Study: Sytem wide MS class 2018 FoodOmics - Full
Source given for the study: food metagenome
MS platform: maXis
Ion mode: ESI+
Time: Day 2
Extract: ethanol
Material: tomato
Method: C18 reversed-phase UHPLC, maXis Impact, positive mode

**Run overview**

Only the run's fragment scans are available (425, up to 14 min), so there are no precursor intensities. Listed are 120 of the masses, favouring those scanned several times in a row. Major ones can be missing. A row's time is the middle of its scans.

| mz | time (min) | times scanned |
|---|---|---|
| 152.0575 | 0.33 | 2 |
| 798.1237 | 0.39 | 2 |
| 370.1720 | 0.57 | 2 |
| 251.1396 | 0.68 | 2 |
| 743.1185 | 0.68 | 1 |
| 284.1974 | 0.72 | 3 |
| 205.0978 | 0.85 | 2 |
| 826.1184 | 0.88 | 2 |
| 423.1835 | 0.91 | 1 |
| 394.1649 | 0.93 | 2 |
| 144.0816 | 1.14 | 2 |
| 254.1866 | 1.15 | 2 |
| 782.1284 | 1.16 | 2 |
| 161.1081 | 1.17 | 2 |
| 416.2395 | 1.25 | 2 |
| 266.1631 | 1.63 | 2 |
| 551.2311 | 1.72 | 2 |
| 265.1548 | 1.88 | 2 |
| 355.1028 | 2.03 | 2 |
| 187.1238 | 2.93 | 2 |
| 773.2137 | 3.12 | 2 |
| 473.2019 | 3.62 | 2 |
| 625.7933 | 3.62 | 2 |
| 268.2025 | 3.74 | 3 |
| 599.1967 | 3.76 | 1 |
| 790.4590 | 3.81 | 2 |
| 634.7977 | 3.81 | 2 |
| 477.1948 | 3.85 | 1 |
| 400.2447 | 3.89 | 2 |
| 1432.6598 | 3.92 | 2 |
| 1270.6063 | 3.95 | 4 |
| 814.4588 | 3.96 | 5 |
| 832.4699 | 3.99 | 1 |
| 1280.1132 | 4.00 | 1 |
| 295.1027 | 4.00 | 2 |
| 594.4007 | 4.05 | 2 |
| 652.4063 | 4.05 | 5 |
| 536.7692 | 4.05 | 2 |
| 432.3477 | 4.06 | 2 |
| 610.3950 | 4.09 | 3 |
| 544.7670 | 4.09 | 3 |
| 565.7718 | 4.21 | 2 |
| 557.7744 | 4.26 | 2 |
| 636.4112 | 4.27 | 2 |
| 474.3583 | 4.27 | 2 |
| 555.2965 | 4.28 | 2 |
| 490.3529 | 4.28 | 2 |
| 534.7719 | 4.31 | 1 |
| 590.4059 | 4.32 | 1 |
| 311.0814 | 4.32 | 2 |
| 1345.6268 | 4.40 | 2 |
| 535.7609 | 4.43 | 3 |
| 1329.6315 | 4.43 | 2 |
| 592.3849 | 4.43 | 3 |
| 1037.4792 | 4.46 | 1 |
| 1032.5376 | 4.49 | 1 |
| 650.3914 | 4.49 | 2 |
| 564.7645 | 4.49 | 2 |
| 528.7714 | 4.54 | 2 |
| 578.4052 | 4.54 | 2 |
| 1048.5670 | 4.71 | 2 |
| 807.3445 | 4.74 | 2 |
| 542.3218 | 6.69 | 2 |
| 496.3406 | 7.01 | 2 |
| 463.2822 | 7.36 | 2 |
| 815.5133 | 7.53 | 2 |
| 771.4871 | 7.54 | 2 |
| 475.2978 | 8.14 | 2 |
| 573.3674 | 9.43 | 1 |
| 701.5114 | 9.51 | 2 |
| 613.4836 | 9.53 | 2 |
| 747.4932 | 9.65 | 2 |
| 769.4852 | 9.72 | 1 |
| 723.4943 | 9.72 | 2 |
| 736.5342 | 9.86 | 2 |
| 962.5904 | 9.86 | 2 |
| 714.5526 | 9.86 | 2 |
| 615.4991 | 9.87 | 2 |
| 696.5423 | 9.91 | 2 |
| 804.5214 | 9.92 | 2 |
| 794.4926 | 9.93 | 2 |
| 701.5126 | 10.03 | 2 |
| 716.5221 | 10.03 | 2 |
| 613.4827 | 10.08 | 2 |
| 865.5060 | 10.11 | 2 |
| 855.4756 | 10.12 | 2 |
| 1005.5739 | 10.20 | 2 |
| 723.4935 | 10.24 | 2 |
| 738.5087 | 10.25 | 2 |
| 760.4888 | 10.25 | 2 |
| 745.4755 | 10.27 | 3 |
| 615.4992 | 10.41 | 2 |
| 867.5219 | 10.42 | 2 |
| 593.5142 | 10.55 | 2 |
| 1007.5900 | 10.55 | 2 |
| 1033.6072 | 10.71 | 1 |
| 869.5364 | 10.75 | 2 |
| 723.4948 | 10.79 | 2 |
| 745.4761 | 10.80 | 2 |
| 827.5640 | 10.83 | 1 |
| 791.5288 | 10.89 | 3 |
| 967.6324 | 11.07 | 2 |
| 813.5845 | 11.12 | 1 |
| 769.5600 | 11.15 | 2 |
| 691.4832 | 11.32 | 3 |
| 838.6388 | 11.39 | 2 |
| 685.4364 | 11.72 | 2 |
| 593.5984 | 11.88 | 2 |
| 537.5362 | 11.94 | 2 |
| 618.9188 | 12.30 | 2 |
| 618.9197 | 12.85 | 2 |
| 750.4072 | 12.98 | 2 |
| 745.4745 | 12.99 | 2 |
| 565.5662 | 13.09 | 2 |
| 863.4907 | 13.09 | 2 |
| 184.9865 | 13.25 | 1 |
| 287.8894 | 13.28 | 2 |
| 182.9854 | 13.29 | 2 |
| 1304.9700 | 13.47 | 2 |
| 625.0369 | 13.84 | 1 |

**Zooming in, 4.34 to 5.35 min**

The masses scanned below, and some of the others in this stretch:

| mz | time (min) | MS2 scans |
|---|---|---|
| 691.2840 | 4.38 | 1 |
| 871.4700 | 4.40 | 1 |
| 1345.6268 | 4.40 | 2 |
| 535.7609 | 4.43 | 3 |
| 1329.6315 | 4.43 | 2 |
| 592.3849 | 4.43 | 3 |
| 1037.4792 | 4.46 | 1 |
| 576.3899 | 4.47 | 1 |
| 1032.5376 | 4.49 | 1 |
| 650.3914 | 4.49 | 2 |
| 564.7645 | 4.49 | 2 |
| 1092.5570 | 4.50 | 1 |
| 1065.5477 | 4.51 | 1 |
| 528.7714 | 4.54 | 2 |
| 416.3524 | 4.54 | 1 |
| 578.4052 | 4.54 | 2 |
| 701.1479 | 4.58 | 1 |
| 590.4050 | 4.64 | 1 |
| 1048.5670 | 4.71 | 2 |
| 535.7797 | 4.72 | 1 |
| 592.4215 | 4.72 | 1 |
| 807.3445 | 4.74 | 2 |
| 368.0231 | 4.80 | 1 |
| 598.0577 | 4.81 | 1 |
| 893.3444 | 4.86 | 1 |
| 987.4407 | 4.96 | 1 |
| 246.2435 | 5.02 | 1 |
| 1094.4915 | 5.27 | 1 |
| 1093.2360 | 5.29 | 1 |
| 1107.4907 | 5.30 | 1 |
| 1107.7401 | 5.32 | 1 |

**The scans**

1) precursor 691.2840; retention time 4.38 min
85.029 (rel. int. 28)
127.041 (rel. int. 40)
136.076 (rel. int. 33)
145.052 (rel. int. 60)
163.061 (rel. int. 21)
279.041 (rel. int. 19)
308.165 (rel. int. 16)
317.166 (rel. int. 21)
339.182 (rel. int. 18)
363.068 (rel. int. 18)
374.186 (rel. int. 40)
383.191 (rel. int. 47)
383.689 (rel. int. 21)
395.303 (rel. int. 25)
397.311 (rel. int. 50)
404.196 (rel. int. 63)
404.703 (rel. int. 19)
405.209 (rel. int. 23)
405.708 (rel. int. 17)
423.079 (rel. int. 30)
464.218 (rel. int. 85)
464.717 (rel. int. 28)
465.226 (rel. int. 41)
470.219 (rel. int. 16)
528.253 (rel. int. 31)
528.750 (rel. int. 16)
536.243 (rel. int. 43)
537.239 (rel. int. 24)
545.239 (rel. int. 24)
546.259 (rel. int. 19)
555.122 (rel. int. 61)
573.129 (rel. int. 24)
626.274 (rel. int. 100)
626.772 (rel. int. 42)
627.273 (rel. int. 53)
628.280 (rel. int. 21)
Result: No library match. Formula: undetermined. Precursor loses CH2O2 + H2O to 627.273. By mass alone: 85.029 C4H5O2+.

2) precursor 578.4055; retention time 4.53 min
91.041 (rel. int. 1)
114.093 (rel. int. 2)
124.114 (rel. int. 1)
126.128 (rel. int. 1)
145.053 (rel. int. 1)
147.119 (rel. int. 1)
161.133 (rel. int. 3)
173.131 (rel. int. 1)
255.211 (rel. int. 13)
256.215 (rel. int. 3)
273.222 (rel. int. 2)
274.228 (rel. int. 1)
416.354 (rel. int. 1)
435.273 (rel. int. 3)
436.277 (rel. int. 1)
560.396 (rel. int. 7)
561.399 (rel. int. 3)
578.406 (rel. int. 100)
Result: Likely CC1CCC2(NC1)OC1CC3C4CCC5CC(OC6OC(CO)C(O)C(O)C6O)CCC5(C)C4CCC3(C)C1C2C or a close isomer (C33H55NO7, [M+H]+). Estimated probability 0.71. Class: Steroids and steroid derivatives.
Peak formulas, by exact mass:
91.041: C3H7O3+
114.093: C6H12NO+
124.114: C8H14N+
126.128: C8H16N+
161.133: C12H17+
255.211: C19H27+
273.222: C19H29O+
416.354: C27H46NO2+
435.273: C25H39O6+
560.396: C33H54NO6+ (H2O lost)
578.406: C33H56NO7+ (precursor)

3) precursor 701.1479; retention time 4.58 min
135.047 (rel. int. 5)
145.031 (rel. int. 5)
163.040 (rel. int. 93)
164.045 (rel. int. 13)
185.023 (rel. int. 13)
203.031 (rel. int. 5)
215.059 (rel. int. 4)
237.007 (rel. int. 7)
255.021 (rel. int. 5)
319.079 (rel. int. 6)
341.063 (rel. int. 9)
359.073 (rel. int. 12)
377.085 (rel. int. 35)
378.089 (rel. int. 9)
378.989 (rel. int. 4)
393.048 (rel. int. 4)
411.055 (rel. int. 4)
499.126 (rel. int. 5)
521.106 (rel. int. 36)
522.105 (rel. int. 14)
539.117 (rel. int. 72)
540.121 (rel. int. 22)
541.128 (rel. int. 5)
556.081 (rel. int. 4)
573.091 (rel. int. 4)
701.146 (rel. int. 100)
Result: Tentatively 3,4,5-tricaffeoylquinic acid, O=C(C=Cc1ccc(O)c(O)c1)OC1CC(O)(C(=O)O)CC(OC(=O)C=Cc2ccc(O)c(O)c2)C1OC(=O)C=Cc1ccc(O)c(O)c1 (C34H30O15, [M+Na]+). Estimated probability 0.52.
Possible structures for C34H30O15 [M+Na]+ (probability):
3,4,5-tricaffeoylquinic acid, O=C(C=Cc1ccc(O)c(O)c1)OC1CC(O)(C(=O)O)CC(OC(=O)C=Cc2ccc(O)c(O)c2)C1OC(=O)C=Cc1ccc(O)c(O)c1: 0.52
1,3,5-Tricaffeoylquinic acid, O=C(C=Cc1ccc(O)c(O)c1)OC1CC(OC(=O)C=Cc2ccc(O)c(O)c2)(C(=O)O)CC(OC(=O)C=Cc2ccc(O)c(O)c2)C1O: 0.11
O=C(C=Cc1ccc(O)c(O)c1)OC1CC(OC(=O)C=Cc2ccc(O)c(O)c2)(C(=O)O)CC(O)C1OC(=O)C=Cc1ccc(O)c(O)c1: 0.05
O=C(C=Cc1ccc(O)c(O)c1)OC1CCC(O)(C(=O)O)C(OC(=O)C=Cc2ccc(O)c(O)c2)C1OC(=O)C=Cc1ccc(O)c(O)c1: 0.05
none of these: 0.27
Peak formulas, by exact mass:
163.040: C9H7O3+
203.031: C9H8NaO4+
701.146: C34H30NaO15+ (precursor)

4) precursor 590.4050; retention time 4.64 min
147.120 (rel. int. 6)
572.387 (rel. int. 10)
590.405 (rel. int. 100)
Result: Tentative composition C34H56NO7+. A better scan would help confirm this.

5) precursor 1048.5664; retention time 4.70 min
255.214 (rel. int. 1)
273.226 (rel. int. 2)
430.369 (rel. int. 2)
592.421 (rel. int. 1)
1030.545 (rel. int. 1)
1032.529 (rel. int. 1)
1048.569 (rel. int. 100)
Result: Tentative composition C51H86NO21+. A better scan would help confirm this. Estimated probability 0.76.
Peak formulas, by exact mass:
255.214: C19H27+
430.369: C28H48NO2+
592.421: C34H58NO7+
1048.569: C51H86NO21+ (precursor)

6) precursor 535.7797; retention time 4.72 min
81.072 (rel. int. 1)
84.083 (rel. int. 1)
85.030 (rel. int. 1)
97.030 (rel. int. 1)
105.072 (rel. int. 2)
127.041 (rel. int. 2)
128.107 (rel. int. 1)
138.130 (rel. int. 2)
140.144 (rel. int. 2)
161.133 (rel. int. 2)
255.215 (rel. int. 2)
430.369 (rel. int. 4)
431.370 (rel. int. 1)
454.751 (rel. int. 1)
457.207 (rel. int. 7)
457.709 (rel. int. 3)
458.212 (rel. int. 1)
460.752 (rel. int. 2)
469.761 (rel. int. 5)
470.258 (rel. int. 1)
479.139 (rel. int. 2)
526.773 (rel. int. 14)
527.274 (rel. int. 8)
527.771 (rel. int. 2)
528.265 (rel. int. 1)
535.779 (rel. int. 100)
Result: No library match. Formula: undetermined. Precursor loses C2H5NO2 to 460.752. By mass alone: 140.144 C9H18N+, 138.130 C9H16N+, 85.030 C4H5O2+, 81.072 C6H9+.

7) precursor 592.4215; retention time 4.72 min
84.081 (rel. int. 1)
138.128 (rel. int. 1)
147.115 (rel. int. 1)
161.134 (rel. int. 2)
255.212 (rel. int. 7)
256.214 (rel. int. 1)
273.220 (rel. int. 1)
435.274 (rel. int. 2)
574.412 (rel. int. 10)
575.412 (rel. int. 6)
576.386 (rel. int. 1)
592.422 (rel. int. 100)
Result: Ion C34H58NO7+, likely [M+H]+ of C34H57NO7; structure open. Estimated probability 0.90.
Possible structures for C34H57NO7 [M+H]+ (probability):
CC1CCC2(OC3CC4C5CCC6CC(OC7OC(CO)C(O)C(O)C7O)CCC6(C)C5CCC4(C)C3C2C)N(C)C1 (in silico): 0.18
none of these: 0.82
Peak formulas, by exact mass:
84.081: C5H10N+
138.128: C9H16N+
161.134: C12H17+
255.212: C19H27+
435.274: C25H39O6+
574.412: C34H56NO6+ (H2O lost)
592.422: C34H58NO7+ (precursor)

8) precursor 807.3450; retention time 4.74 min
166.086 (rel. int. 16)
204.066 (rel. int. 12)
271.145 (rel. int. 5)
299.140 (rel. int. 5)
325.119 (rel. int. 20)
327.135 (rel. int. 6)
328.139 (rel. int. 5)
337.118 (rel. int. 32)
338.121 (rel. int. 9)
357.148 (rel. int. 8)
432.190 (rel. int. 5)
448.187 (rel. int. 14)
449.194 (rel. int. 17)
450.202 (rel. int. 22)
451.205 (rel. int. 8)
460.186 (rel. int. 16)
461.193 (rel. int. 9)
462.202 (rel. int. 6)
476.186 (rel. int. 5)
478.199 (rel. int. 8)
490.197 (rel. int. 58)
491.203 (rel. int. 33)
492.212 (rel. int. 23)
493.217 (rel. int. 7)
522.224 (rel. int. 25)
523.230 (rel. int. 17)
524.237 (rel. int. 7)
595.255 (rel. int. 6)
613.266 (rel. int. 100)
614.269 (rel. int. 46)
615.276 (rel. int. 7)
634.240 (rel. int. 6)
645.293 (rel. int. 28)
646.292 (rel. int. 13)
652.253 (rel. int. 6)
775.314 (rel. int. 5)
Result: [M+H]+ of C41H50N4O13; a weak lead is C=CC1=C(C)C(Cc2[nH]c(C3c4[nH]c(Cc5[nH]c(C=O)c(C)c5CCOC5OC(CO)C(O)C(O)C5O)c(C)c4C(=O)C3C(=O)OC)c(CCC(=O)O)c2C)NC1=O or something close to it. Estimated probability 0.50. Class: Tetrapyrroles and derivatives.
Peak formulas, by exact mass:
166.086: C9H12NO2+
204.066: C11H10NO3+
271.145: C16H19N2O2+
299.140: C17H19N2O3+
325.119: C18H17N2O4+
432.190: C19H30NO10+
634.240: C33H36N3O10+

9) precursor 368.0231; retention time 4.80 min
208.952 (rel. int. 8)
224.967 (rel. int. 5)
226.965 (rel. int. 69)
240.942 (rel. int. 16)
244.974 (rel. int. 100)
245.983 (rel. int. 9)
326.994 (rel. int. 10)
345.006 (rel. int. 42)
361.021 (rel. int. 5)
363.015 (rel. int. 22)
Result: Reads as inorganic or metal-containing ion. Estimated probability 0.80.

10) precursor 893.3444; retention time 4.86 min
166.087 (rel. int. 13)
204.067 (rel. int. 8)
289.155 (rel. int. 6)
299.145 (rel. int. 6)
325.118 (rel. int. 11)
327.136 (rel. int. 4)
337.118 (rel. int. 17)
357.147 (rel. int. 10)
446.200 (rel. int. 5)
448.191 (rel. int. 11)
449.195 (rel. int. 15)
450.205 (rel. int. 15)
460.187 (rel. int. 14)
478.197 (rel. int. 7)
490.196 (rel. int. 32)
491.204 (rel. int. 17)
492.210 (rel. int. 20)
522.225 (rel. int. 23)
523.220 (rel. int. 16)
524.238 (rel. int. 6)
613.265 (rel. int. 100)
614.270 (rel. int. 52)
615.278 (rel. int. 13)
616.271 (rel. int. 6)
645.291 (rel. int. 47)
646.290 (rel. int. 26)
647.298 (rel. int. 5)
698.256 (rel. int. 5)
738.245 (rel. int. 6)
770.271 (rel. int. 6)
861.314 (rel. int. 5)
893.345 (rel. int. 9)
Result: Ion C44H53N4O16+, likely [M+H]+ of C44H52N4O16; structure open. Estimated probability 0.89. Class: Tetrapyrroles and derivatives.
Possible structures for C44H52N4O16 [M+H]+ (probability):
C=CC1=C(C)C(Cc2[nH]c(C3c4[nH]c(Cc5[nH]c(C=O)c(C)c5CCOC5OC(COC(=O)CC(=O)O)C(O)C(O)C5O)c(C)c4C(=O)C3C(=O)OC)c(CCC(=O)O)c2C)NC1=O (in silico): 0.15
none of these: 0.85
Peak formulas, by exact mass:
166.087: C9H12NO2+
204.067: C11H10NO3+
327.136: C18H19N2O4+
357.147: C19H21N2O5+
738.245: C37H40NO15+
770.271: C38H44NO16+
893.345: C44H53N4O16+ (precursor)

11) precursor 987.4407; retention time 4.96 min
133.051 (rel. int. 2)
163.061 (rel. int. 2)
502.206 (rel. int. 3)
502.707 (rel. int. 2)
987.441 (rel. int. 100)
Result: Ion C45H72NaO22+, likely [M+Na]+ of C45H72O22; structure open. This ion alone may not settle the call. Estimated probability 0.88.
Peak formulas, by exact mass:
133.051: C5H9O4+
163.061: C6H11O5+
987.441: C45H72NaO22+ (precursor)

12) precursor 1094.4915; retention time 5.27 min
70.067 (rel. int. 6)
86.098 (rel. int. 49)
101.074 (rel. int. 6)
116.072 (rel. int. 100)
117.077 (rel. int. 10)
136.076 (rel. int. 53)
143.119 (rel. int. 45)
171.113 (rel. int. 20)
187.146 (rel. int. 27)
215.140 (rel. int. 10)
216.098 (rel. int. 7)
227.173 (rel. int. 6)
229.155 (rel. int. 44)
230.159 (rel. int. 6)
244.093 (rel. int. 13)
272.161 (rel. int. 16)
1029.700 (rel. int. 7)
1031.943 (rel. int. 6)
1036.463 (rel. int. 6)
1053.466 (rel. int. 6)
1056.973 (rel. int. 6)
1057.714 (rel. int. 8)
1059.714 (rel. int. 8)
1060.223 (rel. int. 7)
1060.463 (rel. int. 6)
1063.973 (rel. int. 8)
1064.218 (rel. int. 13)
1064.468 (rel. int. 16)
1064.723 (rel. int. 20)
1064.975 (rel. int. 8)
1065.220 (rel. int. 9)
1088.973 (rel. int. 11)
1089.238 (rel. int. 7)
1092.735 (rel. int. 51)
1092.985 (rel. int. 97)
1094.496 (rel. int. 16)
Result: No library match. Formula: undetermined. By mass alone: 116.072 C5H10NO2+, 70.067 C4H8N+.

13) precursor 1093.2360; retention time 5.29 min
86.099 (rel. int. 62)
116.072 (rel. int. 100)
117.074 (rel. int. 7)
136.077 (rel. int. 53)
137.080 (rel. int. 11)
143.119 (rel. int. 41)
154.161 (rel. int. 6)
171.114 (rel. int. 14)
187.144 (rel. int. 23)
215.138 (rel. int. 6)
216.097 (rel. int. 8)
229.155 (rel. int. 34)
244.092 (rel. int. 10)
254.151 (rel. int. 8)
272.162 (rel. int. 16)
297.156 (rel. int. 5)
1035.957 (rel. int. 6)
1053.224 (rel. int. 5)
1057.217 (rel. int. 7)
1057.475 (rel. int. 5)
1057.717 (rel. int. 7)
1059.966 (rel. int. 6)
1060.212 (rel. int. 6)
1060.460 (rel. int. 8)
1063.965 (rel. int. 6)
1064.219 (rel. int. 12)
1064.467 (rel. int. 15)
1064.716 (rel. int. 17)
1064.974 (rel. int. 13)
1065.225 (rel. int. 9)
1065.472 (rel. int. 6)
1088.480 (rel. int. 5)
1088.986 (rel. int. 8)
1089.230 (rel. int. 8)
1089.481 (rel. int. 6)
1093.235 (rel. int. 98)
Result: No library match. Formula: undetermined. By mass alone: 154.161 C10H20N+, 116.072 C5H10NO2+.

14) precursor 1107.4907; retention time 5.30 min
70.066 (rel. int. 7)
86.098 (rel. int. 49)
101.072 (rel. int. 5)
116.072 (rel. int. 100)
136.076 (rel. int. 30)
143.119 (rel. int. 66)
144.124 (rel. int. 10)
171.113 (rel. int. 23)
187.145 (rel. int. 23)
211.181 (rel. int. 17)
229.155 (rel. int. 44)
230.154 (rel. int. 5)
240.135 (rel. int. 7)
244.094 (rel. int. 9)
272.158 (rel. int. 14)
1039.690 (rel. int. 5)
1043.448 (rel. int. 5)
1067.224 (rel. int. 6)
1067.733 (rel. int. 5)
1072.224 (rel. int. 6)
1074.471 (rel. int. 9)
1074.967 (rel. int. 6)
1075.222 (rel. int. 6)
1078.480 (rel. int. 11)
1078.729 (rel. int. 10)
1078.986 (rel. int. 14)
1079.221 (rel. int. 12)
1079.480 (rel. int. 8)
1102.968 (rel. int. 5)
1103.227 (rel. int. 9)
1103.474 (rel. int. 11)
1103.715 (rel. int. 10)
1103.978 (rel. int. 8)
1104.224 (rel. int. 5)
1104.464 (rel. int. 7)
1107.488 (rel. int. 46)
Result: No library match. Formula: undetermined. By mass alone: 116.072 C5H10NO2+, 86.098 C5H12N+, 70.066 C4H8N+. Commonly read as 86.098 (leucine or isoleucine immonium), though other structures fit.

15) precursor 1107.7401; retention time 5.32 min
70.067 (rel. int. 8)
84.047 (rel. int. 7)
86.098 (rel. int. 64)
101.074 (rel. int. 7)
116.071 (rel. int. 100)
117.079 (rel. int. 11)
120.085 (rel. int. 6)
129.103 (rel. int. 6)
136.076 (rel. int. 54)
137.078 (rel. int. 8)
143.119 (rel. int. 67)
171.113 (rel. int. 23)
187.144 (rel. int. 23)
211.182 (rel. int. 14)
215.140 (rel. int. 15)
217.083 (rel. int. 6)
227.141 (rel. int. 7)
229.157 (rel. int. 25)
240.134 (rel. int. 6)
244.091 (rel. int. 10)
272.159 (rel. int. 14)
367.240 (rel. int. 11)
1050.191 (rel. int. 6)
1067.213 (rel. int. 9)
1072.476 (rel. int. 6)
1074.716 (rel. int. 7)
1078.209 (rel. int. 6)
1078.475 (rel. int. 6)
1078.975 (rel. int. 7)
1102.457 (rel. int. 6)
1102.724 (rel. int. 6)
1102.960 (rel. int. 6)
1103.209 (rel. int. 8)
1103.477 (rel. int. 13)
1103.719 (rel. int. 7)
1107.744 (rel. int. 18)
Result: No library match. Formula: undetermined. By mass alone: 116.071 C5H10NO2+, 86.098 C5H12N+, 70.067 C4H8N+. Commonly read as 86.098 (leucine or isoleucine immonium), though other structures fit.

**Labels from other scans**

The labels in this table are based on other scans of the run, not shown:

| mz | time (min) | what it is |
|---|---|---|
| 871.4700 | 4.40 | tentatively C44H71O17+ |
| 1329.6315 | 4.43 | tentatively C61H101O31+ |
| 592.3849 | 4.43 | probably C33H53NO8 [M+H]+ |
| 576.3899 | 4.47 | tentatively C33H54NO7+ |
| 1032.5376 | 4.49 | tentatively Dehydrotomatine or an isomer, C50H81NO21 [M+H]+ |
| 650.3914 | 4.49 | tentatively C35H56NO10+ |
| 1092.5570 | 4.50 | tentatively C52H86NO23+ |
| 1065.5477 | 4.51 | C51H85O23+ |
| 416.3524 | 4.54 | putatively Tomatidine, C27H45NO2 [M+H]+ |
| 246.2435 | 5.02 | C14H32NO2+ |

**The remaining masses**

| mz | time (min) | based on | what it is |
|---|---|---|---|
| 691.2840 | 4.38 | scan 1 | unknown |
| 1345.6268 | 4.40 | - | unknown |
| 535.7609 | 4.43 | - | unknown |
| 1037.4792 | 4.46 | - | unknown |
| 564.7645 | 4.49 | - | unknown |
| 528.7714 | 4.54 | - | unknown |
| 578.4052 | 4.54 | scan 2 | likely CC1CCC2(NC1)OC1CC3C4CCC5CC(OC6OC(CO)C(O)C(O)C6O)CCC5(C)C4CCC3(C)C1C2C or an isomer, C33H55NO7 [M+H]+ |
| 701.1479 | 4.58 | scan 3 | tentatively 3,4,5-tricaffeoylquinic acid, C34H30O15 [M+Na]+ |
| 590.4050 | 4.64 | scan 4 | tentatively C34H56NO7+ |
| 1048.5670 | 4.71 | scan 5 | tentatively C51H86NO21+ |
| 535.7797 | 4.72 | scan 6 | unknown |
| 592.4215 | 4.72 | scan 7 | probably C34H57NO7 [M+H]+ |
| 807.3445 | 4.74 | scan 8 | tentatively C=CC1=C(C)C(Cc2[nH]c(C3c4[nH]c(Cc5[nH]c(C=O)c(C)c5CCOC5OC(CO)C(O)C(O)C5O)c(C)c4C(=O)C3C(=O)OC)c(CCC(=O)O)c2C)NC1=O or an isomer, C41H50N4O13 [M+H]+ |
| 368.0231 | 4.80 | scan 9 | probably an inorganic or metal-containing ion |
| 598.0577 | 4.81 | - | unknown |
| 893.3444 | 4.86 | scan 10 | probably C44H52N4O16 [M+H]+ |
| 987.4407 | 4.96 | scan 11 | probably C45H72O22 [M+Na]+ |
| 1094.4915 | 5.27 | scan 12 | unknown |
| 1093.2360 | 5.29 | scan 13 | unknown |
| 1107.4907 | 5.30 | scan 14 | unknown |
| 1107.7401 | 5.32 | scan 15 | unknown |